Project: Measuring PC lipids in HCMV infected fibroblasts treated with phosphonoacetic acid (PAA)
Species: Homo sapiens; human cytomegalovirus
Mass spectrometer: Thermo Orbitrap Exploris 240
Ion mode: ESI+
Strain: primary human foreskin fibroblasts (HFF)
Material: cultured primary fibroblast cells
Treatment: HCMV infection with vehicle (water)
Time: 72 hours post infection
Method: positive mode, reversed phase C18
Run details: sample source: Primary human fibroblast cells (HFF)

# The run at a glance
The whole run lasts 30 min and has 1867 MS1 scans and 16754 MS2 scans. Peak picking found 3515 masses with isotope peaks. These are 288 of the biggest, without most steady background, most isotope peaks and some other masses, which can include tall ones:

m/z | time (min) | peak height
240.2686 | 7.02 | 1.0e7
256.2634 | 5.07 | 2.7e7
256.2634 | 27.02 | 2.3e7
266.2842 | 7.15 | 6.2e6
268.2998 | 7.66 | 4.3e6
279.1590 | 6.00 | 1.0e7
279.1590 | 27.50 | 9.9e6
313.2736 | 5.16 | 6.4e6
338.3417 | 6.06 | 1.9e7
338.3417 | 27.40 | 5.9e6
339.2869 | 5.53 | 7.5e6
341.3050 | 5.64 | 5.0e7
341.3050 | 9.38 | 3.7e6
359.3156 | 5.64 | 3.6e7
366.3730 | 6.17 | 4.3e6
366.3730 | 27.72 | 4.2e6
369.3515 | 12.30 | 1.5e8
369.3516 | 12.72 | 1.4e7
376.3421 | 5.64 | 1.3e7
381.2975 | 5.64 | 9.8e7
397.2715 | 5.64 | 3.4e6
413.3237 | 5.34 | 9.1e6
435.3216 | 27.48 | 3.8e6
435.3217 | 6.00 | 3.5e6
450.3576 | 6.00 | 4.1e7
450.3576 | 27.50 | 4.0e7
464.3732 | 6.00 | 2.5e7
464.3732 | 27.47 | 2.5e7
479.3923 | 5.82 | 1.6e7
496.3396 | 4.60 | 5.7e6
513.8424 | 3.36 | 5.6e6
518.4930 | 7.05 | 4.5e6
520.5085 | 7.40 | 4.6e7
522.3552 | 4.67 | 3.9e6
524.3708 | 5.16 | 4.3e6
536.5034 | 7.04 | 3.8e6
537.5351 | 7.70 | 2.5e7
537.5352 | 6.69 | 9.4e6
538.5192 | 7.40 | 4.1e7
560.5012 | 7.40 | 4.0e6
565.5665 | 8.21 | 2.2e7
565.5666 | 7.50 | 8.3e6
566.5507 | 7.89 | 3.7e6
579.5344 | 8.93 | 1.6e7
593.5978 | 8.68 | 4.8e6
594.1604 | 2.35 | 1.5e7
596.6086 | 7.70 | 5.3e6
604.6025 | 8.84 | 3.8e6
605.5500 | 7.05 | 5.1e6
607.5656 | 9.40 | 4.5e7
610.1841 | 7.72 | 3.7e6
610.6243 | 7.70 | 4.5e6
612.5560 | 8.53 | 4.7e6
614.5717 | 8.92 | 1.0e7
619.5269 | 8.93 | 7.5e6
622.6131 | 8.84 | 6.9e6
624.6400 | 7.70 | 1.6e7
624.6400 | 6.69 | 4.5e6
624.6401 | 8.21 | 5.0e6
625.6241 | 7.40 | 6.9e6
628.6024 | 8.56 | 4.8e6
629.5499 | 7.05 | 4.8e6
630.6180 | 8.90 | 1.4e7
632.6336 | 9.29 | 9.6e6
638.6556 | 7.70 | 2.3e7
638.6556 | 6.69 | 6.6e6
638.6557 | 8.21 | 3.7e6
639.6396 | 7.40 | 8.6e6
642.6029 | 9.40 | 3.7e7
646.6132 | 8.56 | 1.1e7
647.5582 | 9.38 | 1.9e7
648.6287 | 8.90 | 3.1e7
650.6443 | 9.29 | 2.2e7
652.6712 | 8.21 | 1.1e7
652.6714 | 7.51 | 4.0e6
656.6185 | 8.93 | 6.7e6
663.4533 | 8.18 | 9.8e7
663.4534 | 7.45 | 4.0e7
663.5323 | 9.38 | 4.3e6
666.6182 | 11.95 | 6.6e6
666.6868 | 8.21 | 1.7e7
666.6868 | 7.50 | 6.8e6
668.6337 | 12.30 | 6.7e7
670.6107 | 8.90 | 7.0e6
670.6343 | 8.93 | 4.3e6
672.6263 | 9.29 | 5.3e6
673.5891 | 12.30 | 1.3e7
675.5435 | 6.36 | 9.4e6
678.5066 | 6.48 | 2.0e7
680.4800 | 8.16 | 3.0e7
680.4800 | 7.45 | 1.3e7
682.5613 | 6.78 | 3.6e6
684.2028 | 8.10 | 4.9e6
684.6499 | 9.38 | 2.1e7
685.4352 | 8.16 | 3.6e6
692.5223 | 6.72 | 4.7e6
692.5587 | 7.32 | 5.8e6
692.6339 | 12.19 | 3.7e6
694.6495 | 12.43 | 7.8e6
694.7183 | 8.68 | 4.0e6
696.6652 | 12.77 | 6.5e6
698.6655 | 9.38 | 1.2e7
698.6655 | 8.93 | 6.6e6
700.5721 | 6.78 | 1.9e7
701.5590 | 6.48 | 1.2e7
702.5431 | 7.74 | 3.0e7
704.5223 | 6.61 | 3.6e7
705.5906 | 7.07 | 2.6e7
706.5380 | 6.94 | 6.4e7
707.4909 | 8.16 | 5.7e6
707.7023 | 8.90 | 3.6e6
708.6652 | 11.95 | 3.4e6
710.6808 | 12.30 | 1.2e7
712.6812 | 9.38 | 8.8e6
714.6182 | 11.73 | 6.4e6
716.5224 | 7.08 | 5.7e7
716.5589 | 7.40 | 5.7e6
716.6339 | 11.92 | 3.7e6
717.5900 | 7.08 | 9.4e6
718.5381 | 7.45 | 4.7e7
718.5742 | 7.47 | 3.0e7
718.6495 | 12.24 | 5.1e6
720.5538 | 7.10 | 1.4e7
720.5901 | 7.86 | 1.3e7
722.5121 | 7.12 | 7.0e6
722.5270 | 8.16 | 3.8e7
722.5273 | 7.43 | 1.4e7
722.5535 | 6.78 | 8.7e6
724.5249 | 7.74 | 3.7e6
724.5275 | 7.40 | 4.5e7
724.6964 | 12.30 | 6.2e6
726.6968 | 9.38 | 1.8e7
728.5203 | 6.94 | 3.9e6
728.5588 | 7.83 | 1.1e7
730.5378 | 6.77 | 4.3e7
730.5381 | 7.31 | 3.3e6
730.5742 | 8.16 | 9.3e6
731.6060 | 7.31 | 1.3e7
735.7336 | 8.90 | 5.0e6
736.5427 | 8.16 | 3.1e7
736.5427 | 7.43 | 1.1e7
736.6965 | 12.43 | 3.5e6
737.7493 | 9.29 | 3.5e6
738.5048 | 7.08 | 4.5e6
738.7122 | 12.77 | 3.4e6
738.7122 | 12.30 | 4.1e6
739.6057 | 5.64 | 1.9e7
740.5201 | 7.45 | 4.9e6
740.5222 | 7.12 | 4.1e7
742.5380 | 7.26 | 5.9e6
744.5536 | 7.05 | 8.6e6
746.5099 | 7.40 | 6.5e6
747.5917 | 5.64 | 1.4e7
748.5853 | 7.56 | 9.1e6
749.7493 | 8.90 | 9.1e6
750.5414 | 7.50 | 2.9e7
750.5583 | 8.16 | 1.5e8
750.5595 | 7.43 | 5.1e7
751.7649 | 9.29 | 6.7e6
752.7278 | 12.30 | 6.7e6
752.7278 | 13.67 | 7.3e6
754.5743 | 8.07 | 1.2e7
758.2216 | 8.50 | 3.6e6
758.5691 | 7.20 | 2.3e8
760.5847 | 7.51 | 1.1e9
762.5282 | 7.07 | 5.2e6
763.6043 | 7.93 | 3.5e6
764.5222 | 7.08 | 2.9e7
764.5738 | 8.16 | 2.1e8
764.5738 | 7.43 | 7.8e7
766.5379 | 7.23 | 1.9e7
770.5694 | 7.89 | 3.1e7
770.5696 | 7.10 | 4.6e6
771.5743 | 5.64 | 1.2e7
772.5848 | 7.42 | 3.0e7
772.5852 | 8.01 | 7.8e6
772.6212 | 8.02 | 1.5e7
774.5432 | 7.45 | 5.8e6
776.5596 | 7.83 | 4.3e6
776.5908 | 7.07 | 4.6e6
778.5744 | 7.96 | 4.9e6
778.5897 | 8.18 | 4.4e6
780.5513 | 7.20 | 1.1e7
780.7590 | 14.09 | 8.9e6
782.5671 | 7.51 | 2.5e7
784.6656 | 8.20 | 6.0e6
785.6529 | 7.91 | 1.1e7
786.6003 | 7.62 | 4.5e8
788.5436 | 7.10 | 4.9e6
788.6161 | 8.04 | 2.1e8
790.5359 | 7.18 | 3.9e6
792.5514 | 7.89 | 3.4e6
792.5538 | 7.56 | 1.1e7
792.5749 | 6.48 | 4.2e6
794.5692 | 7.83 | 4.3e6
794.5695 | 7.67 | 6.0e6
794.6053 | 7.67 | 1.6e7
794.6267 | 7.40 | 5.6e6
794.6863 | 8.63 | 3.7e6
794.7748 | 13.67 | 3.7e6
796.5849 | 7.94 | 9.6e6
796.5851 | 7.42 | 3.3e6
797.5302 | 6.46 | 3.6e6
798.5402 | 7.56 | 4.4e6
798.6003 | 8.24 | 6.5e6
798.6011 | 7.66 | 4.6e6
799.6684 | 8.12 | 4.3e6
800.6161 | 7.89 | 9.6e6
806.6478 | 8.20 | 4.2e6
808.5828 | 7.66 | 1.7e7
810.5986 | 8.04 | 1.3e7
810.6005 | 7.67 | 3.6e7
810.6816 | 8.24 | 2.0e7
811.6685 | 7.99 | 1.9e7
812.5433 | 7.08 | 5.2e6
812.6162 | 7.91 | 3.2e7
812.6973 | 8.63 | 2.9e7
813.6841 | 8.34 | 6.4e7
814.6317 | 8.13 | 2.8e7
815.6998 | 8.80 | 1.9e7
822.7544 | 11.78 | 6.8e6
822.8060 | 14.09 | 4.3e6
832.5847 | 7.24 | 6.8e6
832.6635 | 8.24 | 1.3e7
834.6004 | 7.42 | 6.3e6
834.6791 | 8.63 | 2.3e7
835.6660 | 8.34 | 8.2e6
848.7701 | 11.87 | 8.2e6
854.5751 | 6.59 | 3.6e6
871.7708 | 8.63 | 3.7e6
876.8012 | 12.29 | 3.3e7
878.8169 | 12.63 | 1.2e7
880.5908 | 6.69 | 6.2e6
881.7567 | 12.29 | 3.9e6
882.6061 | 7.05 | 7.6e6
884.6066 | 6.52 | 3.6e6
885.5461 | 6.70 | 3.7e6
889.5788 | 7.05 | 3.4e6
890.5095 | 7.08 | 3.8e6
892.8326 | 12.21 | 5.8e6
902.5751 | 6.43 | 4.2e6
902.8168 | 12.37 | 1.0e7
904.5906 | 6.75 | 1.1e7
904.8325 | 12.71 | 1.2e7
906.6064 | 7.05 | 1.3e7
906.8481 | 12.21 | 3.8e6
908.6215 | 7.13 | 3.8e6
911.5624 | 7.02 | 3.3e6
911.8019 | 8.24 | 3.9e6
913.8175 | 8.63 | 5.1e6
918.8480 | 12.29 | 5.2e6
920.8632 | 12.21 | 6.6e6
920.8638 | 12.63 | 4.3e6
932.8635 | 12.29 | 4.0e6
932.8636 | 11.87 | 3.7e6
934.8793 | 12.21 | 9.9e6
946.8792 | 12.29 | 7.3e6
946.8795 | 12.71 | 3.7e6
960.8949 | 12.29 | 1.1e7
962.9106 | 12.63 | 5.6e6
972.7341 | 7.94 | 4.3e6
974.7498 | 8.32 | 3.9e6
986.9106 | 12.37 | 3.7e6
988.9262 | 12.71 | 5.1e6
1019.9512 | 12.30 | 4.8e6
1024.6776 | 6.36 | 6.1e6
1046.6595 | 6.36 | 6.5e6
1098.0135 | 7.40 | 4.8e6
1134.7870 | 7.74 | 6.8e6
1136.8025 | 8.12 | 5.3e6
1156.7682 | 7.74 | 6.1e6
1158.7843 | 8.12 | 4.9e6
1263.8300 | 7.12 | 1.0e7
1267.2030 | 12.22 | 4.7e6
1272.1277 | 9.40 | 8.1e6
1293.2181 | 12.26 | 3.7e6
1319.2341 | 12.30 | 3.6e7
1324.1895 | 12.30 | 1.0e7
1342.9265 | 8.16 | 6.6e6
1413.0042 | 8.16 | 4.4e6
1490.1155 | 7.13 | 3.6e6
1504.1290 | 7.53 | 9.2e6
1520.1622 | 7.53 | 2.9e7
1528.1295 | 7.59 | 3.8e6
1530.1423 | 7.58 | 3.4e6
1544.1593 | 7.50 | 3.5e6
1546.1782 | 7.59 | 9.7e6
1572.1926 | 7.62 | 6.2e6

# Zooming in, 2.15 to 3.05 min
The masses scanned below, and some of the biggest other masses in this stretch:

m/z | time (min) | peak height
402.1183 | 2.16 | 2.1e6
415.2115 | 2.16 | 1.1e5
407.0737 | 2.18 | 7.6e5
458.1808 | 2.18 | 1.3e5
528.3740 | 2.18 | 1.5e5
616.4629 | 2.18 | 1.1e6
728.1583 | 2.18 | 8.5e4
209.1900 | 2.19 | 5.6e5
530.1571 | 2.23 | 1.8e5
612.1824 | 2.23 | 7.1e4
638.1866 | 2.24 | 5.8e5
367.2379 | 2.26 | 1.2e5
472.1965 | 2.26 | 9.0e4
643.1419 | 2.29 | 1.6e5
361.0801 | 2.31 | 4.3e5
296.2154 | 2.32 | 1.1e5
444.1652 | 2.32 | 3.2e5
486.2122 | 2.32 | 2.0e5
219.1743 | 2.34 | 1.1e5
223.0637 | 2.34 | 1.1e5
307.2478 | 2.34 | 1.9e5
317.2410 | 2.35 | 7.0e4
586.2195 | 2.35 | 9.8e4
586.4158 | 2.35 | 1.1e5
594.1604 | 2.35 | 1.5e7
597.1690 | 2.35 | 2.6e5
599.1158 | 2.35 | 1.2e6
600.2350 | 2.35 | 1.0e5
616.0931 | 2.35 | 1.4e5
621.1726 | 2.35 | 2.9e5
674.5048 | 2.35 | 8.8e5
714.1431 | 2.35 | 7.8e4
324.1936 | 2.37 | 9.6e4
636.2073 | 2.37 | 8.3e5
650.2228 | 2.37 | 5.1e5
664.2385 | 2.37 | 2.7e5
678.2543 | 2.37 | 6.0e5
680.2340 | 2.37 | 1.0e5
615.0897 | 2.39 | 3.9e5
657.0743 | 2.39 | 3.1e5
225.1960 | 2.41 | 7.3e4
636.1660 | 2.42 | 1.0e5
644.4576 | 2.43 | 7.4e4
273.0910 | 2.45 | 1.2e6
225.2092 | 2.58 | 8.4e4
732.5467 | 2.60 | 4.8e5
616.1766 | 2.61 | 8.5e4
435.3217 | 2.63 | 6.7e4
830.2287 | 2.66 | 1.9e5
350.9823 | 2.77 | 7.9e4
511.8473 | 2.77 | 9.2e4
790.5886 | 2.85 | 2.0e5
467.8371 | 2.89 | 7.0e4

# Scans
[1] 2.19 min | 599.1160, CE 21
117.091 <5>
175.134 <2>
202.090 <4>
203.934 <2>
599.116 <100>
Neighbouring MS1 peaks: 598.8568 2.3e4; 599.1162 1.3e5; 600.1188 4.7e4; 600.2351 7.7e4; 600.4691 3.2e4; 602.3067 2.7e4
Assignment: Best ion formula, uncertain: C30H24NaO12+. Another ion of the same compound would help confirm this.

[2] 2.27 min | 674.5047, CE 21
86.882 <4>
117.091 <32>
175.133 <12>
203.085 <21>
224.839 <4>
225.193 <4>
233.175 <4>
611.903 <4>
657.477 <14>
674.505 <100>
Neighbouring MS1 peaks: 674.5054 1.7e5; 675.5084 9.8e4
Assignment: Likely PPG (11), CC(O)COC(C)COC(C)COC(C)COC(C)COC(C)COC(C)COC(C)COC(C)COC(C)COC(C)CO (C33H68O12, [M+NH4]+). Confidence 0.89. Likely class: Organooxygen compounds.
Possible structures for C33H68O12 [M+NH4]+ (probability): PPG (11), CC(O)COC(C)COC(C)COC(C)COC(C)COC(C)COC(C)COC(C)COC(C)COC(C)COC(C)CO 0.89 | other 0.11
Fragment ions: 674.505: precursor | 657.477: C33H69O12+ loss of NH3 | 233.175: C12H25O4+ | 203.085: C16H11+ | 175.133: C9H19O3+ | 117.091: C6H13O2+

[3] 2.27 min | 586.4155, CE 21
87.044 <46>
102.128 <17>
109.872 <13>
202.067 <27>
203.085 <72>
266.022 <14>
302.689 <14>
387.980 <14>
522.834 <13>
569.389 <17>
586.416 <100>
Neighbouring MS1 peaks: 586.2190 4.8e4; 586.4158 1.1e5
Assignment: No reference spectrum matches. No confident formula. Precursor loses NH3 to 569.389.

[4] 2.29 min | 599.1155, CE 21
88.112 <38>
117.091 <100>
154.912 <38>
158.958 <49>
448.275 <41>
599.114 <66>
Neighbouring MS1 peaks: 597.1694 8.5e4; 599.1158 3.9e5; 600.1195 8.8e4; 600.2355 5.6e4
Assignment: Best ion formula, uncertain: C30H24NaO12+. Another ion of the same compound would help confirm this.

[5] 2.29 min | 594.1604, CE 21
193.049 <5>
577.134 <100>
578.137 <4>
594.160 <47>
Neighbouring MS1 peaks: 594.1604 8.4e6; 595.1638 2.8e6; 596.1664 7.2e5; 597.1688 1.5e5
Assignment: Appears at about the same time as scan 1, and together they fit one molecule, C30H24O12, as [M+Na]+ there and [M+NH4]+ here. That would make the ion C30H28NO12+.
Fragment ions: 594.160: precursor | 577.134: C30H25O12+ loss of NH3 | 193.049: C10H9O4+

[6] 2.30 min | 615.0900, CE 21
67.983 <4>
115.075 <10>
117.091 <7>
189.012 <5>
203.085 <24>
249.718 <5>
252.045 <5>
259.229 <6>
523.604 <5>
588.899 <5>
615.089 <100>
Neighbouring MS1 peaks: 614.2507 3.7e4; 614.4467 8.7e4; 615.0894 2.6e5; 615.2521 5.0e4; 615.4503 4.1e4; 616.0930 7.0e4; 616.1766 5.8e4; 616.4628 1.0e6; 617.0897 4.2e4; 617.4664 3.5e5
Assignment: Comes out with scan 1, and the two masses fit one molecule, C30H24O12, as [M+Na]+ there and [M+K]+ here. That would make the ion C30H24KO12+.
Fragment ions: 615.089: precursor | 203.085: C16H11+ | 117.091: C6H13O2+ | 115.075: C6H11O2+

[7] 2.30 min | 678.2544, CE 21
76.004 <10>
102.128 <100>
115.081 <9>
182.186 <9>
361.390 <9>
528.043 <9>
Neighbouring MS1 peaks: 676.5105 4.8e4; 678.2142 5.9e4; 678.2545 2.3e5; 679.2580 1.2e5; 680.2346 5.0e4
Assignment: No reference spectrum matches. Candidate ion formulas, none certain: C36H40NO12+, score 0.08.

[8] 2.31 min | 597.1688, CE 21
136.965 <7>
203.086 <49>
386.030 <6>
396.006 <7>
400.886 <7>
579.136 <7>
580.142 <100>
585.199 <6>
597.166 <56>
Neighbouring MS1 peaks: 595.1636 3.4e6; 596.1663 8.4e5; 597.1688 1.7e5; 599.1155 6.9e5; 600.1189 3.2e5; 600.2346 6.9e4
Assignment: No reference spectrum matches. Candidate ion formulas, none certain: C33H29N2O7S+, score 0.60; C28H34N2NaO7S2+, score 0.18. Precursor loses NH3 to 580.142.

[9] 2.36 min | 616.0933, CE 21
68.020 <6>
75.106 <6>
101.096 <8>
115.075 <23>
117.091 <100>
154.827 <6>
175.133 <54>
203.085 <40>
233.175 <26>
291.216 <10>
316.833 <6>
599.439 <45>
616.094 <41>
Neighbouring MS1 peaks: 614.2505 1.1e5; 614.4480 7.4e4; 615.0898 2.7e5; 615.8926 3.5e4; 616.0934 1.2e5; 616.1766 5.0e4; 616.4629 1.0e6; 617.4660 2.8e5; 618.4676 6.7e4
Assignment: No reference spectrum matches. No confident formula. The spectrum may be mixed.

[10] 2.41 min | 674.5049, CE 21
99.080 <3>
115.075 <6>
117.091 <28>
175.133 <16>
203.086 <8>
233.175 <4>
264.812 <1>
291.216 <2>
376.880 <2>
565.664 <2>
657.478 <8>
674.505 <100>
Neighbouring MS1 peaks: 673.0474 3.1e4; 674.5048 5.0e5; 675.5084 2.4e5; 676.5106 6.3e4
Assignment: [M+NH4]+ of C33H68O12; best candidate, uncertain: PPG (11), CC(O)COC(C)COC(C)COC(C)COC(C)COC(C)COC(C)COC(C)COC(C)COC(C)COC(C)CO. Confidence 0.68.
Possible structures for C33H68O12 [M+NH4]+ (probability): PPG (11), CC(O)COC(C)COC(C)COC(C)COC(C)COC(C)COC(C)COC(C)COC(C)COC(C)COC(C)CO 0.68 | other 0.32
Fragment ions: 674.505: precursor | 657.478: C33H69O12+ loss of NH3 | 291.216: C15H31O5+ | 233.175: C12H25O4+ | 203.086: C16H11+ | 175.133: C9H19O3+ | 117.091: C6H13O2+ | 115.075: C6H11O2+ | 99.080: C6H11O+

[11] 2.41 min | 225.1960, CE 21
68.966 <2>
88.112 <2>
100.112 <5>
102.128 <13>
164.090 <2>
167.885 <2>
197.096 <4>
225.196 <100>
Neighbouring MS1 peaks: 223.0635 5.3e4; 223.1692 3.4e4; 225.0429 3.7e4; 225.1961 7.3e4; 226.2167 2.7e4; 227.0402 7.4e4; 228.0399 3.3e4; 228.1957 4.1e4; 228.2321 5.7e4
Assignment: Likely Dicyclohexylurea, O=C(NC1CCCCC1)NC1CCCCC1 (C13H24N2O, [M+H]+). Confidence 0.88.
Possible structures for C13H24N2O [M+H]+ (probability): Dicyclohexylurea, O=C(NC1CCCCC1)NC1CCCCC1 0.88 | other 0.12
Fragment ions: 225.196: precursor | 102.128: C6H16N+ loss of C7H9NO | 100.112: C6H14N+ loss of C7H11NO | 88.112: C5H14N+ loss of C8H11NO

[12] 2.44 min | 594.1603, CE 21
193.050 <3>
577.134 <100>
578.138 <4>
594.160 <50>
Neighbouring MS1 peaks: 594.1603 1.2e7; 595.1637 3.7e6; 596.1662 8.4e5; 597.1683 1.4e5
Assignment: This mass peaks at the same time as that of scan 1, and the two masses fit one molecule, C30H24O12, as [M+Na]+ there and [M+NH4]+ here. So this ion is probably C30H28NO12+.
Fragment ions: 594.160: precursor | 577.134: C30H25O12+ loss of NH3

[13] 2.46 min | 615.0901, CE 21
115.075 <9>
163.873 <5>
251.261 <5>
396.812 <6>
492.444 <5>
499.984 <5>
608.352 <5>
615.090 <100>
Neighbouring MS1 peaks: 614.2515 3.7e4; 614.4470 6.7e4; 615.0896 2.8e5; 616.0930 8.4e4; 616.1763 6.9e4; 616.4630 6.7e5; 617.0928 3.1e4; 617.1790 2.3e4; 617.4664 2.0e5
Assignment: This mass peaks at the same time as that of scan 1, and the two masses fit one molecule, C30H24O12, as [M+Na]+ there and [M+K]+ here. The ion is then C30H24KO12+.

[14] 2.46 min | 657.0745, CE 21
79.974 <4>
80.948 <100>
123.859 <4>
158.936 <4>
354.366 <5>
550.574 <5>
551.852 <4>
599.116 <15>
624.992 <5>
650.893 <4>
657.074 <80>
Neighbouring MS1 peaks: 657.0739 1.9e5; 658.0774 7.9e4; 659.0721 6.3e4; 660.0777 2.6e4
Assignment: Reads as inorganic or metal-containing ion. Confidence 0.65.

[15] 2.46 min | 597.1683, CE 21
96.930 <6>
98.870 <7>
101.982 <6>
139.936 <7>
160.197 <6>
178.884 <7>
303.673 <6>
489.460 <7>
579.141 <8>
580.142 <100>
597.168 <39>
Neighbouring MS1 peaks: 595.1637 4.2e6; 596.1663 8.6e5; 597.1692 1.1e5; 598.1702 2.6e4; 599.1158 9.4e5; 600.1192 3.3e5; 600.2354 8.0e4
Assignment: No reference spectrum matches. Candidate ion formulas, none certain: C33H29N2O7S+, score 0.39; C27H30N2NaO12+, score 0.08. Precursor loses NH3 to 580.142.

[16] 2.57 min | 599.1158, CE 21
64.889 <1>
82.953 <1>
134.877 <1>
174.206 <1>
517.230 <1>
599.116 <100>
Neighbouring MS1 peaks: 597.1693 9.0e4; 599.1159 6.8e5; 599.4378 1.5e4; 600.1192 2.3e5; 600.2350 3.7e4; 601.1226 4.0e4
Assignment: Best ion formula, uncertain: C30H24NaO12+. Another ion of the same compound would help confirm this.

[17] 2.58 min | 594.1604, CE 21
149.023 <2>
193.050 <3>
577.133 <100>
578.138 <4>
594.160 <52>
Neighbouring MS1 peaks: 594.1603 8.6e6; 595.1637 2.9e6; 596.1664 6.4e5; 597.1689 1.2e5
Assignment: This mass peaks at the same time as that of scan 1, and together they fit one molecule, C30H24O12, as [M+Na]+ there and [M+NH4]+ here. That would make the ion C30H28NO12+.
Fragment ions: 594.160: precursor | 577.133: C30H25O12+ loss of NH3

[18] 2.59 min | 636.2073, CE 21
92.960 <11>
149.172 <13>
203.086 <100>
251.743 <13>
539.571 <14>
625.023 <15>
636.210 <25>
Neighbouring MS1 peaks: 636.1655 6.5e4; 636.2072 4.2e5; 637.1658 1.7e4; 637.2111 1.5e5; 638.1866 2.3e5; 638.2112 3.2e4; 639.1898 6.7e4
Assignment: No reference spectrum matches. Candidate ion formulas, none certain: C33H34NO12+, score 0.10.

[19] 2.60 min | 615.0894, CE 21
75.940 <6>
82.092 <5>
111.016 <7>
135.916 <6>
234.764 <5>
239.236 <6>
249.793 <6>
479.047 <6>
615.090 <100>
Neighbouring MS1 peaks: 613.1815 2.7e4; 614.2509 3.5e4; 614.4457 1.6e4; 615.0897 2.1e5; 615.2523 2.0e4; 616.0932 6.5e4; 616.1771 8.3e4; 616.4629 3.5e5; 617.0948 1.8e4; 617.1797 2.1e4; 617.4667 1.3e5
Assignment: This mass peaks at the same time as that of scan 1, and the two masses fit one molecule, C30H24O12, as [M+Na]+ there and [M+K]+ here. That would make the ion C30H24KO12+.

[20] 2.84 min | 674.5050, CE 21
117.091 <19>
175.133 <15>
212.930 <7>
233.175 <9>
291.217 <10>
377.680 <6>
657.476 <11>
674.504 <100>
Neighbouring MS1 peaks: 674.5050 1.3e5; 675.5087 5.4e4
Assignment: [M+NH4]+ of C33H68O12; a weak lead is PPG (11), CC(O)COC(C)COC(C)COC(C)COC(C)COC(C)COC(C)COC(C)COC(C)COC(C)COC(C)CO or something close to it. Confidence 0.59.
Possible structures for C33H68O12 [M+NH4]+ (probability): PPG (11), CC(O)COC(C)COC(C)COC(C)COC(C)COC(C)COC(C)COC(C)COC(C)COC(C)COC(C)CO 0.35 | other 0.65
Fragment ions: 674.504: precursor | 291.217: C15H31O5+ | 233.175: C12H25O4+ | 175.133: C9H19O3+ | 117.091: C6H13O2+

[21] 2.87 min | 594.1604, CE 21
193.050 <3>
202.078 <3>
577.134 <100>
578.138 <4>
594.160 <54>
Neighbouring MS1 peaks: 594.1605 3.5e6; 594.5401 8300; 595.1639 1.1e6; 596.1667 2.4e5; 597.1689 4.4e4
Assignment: This mass peaks at the same time as that of scan 1, and together they fit one molecule, C30H24O12, as [M+Na]+ there and [M+NH4]+ here. That would make the ion C30H28NO12+.
Fragment ions: 594.160: precursor | 577.134: C30H25O12+ loss of NH3

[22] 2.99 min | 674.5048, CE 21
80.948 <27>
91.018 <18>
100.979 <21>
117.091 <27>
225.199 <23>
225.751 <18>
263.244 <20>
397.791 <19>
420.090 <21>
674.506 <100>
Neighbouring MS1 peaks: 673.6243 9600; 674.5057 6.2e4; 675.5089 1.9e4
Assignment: Composition C33H72NO12+; not identified further. A better scan would help confirm this. Some main peaks are unassigned, so the spectrum may be mixed.

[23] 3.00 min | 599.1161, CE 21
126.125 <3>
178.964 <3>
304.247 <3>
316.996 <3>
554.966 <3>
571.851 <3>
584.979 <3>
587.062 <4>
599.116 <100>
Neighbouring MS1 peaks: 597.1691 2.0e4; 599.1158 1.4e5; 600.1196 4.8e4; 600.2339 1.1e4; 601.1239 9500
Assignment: Best ion formula, uncertain: C30H24NaO12+. Another ion of the same compound would help confirm this.

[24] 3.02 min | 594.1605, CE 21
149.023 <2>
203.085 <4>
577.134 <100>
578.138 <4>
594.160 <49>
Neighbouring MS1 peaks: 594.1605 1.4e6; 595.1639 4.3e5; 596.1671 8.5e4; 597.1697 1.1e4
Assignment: This mass peaks at the same time as that of scan 1, and the two masses fit one molecule, C30H24O12, as [M+Na]+ there and [M+NH4]+ here. So this ion is probably C30H28NO12+.
Fragment ions: 594.160: precursor | 577.134: C30H25O12+ loss of NH3 | 203.085: C16H11+

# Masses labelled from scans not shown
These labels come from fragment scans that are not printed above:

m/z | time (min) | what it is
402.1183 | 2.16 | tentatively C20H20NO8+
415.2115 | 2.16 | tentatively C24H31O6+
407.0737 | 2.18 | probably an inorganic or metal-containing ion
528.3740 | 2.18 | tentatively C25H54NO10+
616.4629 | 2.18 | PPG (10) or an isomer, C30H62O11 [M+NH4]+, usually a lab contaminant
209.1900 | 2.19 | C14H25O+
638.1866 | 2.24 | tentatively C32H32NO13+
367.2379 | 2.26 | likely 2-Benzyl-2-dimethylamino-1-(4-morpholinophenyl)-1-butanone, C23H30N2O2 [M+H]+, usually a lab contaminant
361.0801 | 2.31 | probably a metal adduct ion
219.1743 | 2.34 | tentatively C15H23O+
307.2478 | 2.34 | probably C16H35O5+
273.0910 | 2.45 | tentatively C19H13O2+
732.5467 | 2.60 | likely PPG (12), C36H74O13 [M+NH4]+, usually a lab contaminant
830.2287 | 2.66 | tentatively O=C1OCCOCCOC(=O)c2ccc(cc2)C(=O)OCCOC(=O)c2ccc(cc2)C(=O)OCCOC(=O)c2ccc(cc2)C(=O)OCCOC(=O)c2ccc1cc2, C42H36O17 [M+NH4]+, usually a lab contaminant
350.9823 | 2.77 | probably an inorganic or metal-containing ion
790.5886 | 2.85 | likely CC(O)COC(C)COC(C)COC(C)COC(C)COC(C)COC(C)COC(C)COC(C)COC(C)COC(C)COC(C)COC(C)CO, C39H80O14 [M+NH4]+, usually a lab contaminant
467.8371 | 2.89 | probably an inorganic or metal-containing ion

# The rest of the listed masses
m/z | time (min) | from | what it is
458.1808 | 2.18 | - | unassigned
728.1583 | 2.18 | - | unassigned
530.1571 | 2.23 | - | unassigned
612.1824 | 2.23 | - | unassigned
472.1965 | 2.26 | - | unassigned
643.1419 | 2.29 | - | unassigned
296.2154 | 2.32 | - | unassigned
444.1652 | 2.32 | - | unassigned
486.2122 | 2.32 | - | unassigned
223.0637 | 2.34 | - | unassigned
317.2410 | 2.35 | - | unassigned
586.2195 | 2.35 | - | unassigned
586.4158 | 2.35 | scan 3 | unassigned
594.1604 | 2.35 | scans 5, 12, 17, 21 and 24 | tentatively C30H28NO12+, which with 599.1158 and 615.0897 fits [M+NH4]+ of C30H24O12
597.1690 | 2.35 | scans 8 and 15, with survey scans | probably an isotope peak of 594.1604
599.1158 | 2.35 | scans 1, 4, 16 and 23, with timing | probably [M+Na]+ of the molecule that gives 594.1604 (tentatively C30H24O12)
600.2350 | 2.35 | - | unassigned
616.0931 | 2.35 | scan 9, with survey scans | probably an isotope peak of 615.0897
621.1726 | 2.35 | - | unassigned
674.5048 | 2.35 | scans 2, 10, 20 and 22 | likely PPG (11), C33H68O12 [M+NH4]+, usually a lab contaminant
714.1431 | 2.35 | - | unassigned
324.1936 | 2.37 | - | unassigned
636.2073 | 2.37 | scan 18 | unassigned
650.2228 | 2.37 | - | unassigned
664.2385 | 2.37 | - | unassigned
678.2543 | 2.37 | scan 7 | unassigned
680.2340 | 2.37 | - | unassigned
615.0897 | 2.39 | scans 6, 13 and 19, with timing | probably [M+K]+ of the molecule that gives 594.1604 (tentatively C30H24O12)
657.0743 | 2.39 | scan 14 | probably an inorganic or metal-containing ion
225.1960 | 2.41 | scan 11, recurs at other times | likely Dicyclohexylurea, C13H24N2O [M+H]+, usually a lab contaminant (perhaps background, or a peak's tail)
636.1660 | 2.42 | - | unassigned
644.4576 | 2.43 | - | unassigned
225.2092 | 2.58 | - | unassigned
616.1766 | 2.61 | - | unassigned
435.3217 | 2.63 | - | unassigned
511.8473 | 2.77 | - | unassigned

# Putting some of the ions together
- At 2.35 min, 3 masses probably come from one molecule, C30H24O12: 594.1604 [M+NH4]+, 599.1158 [M+Na]+ and 615.0897 [M+K]+.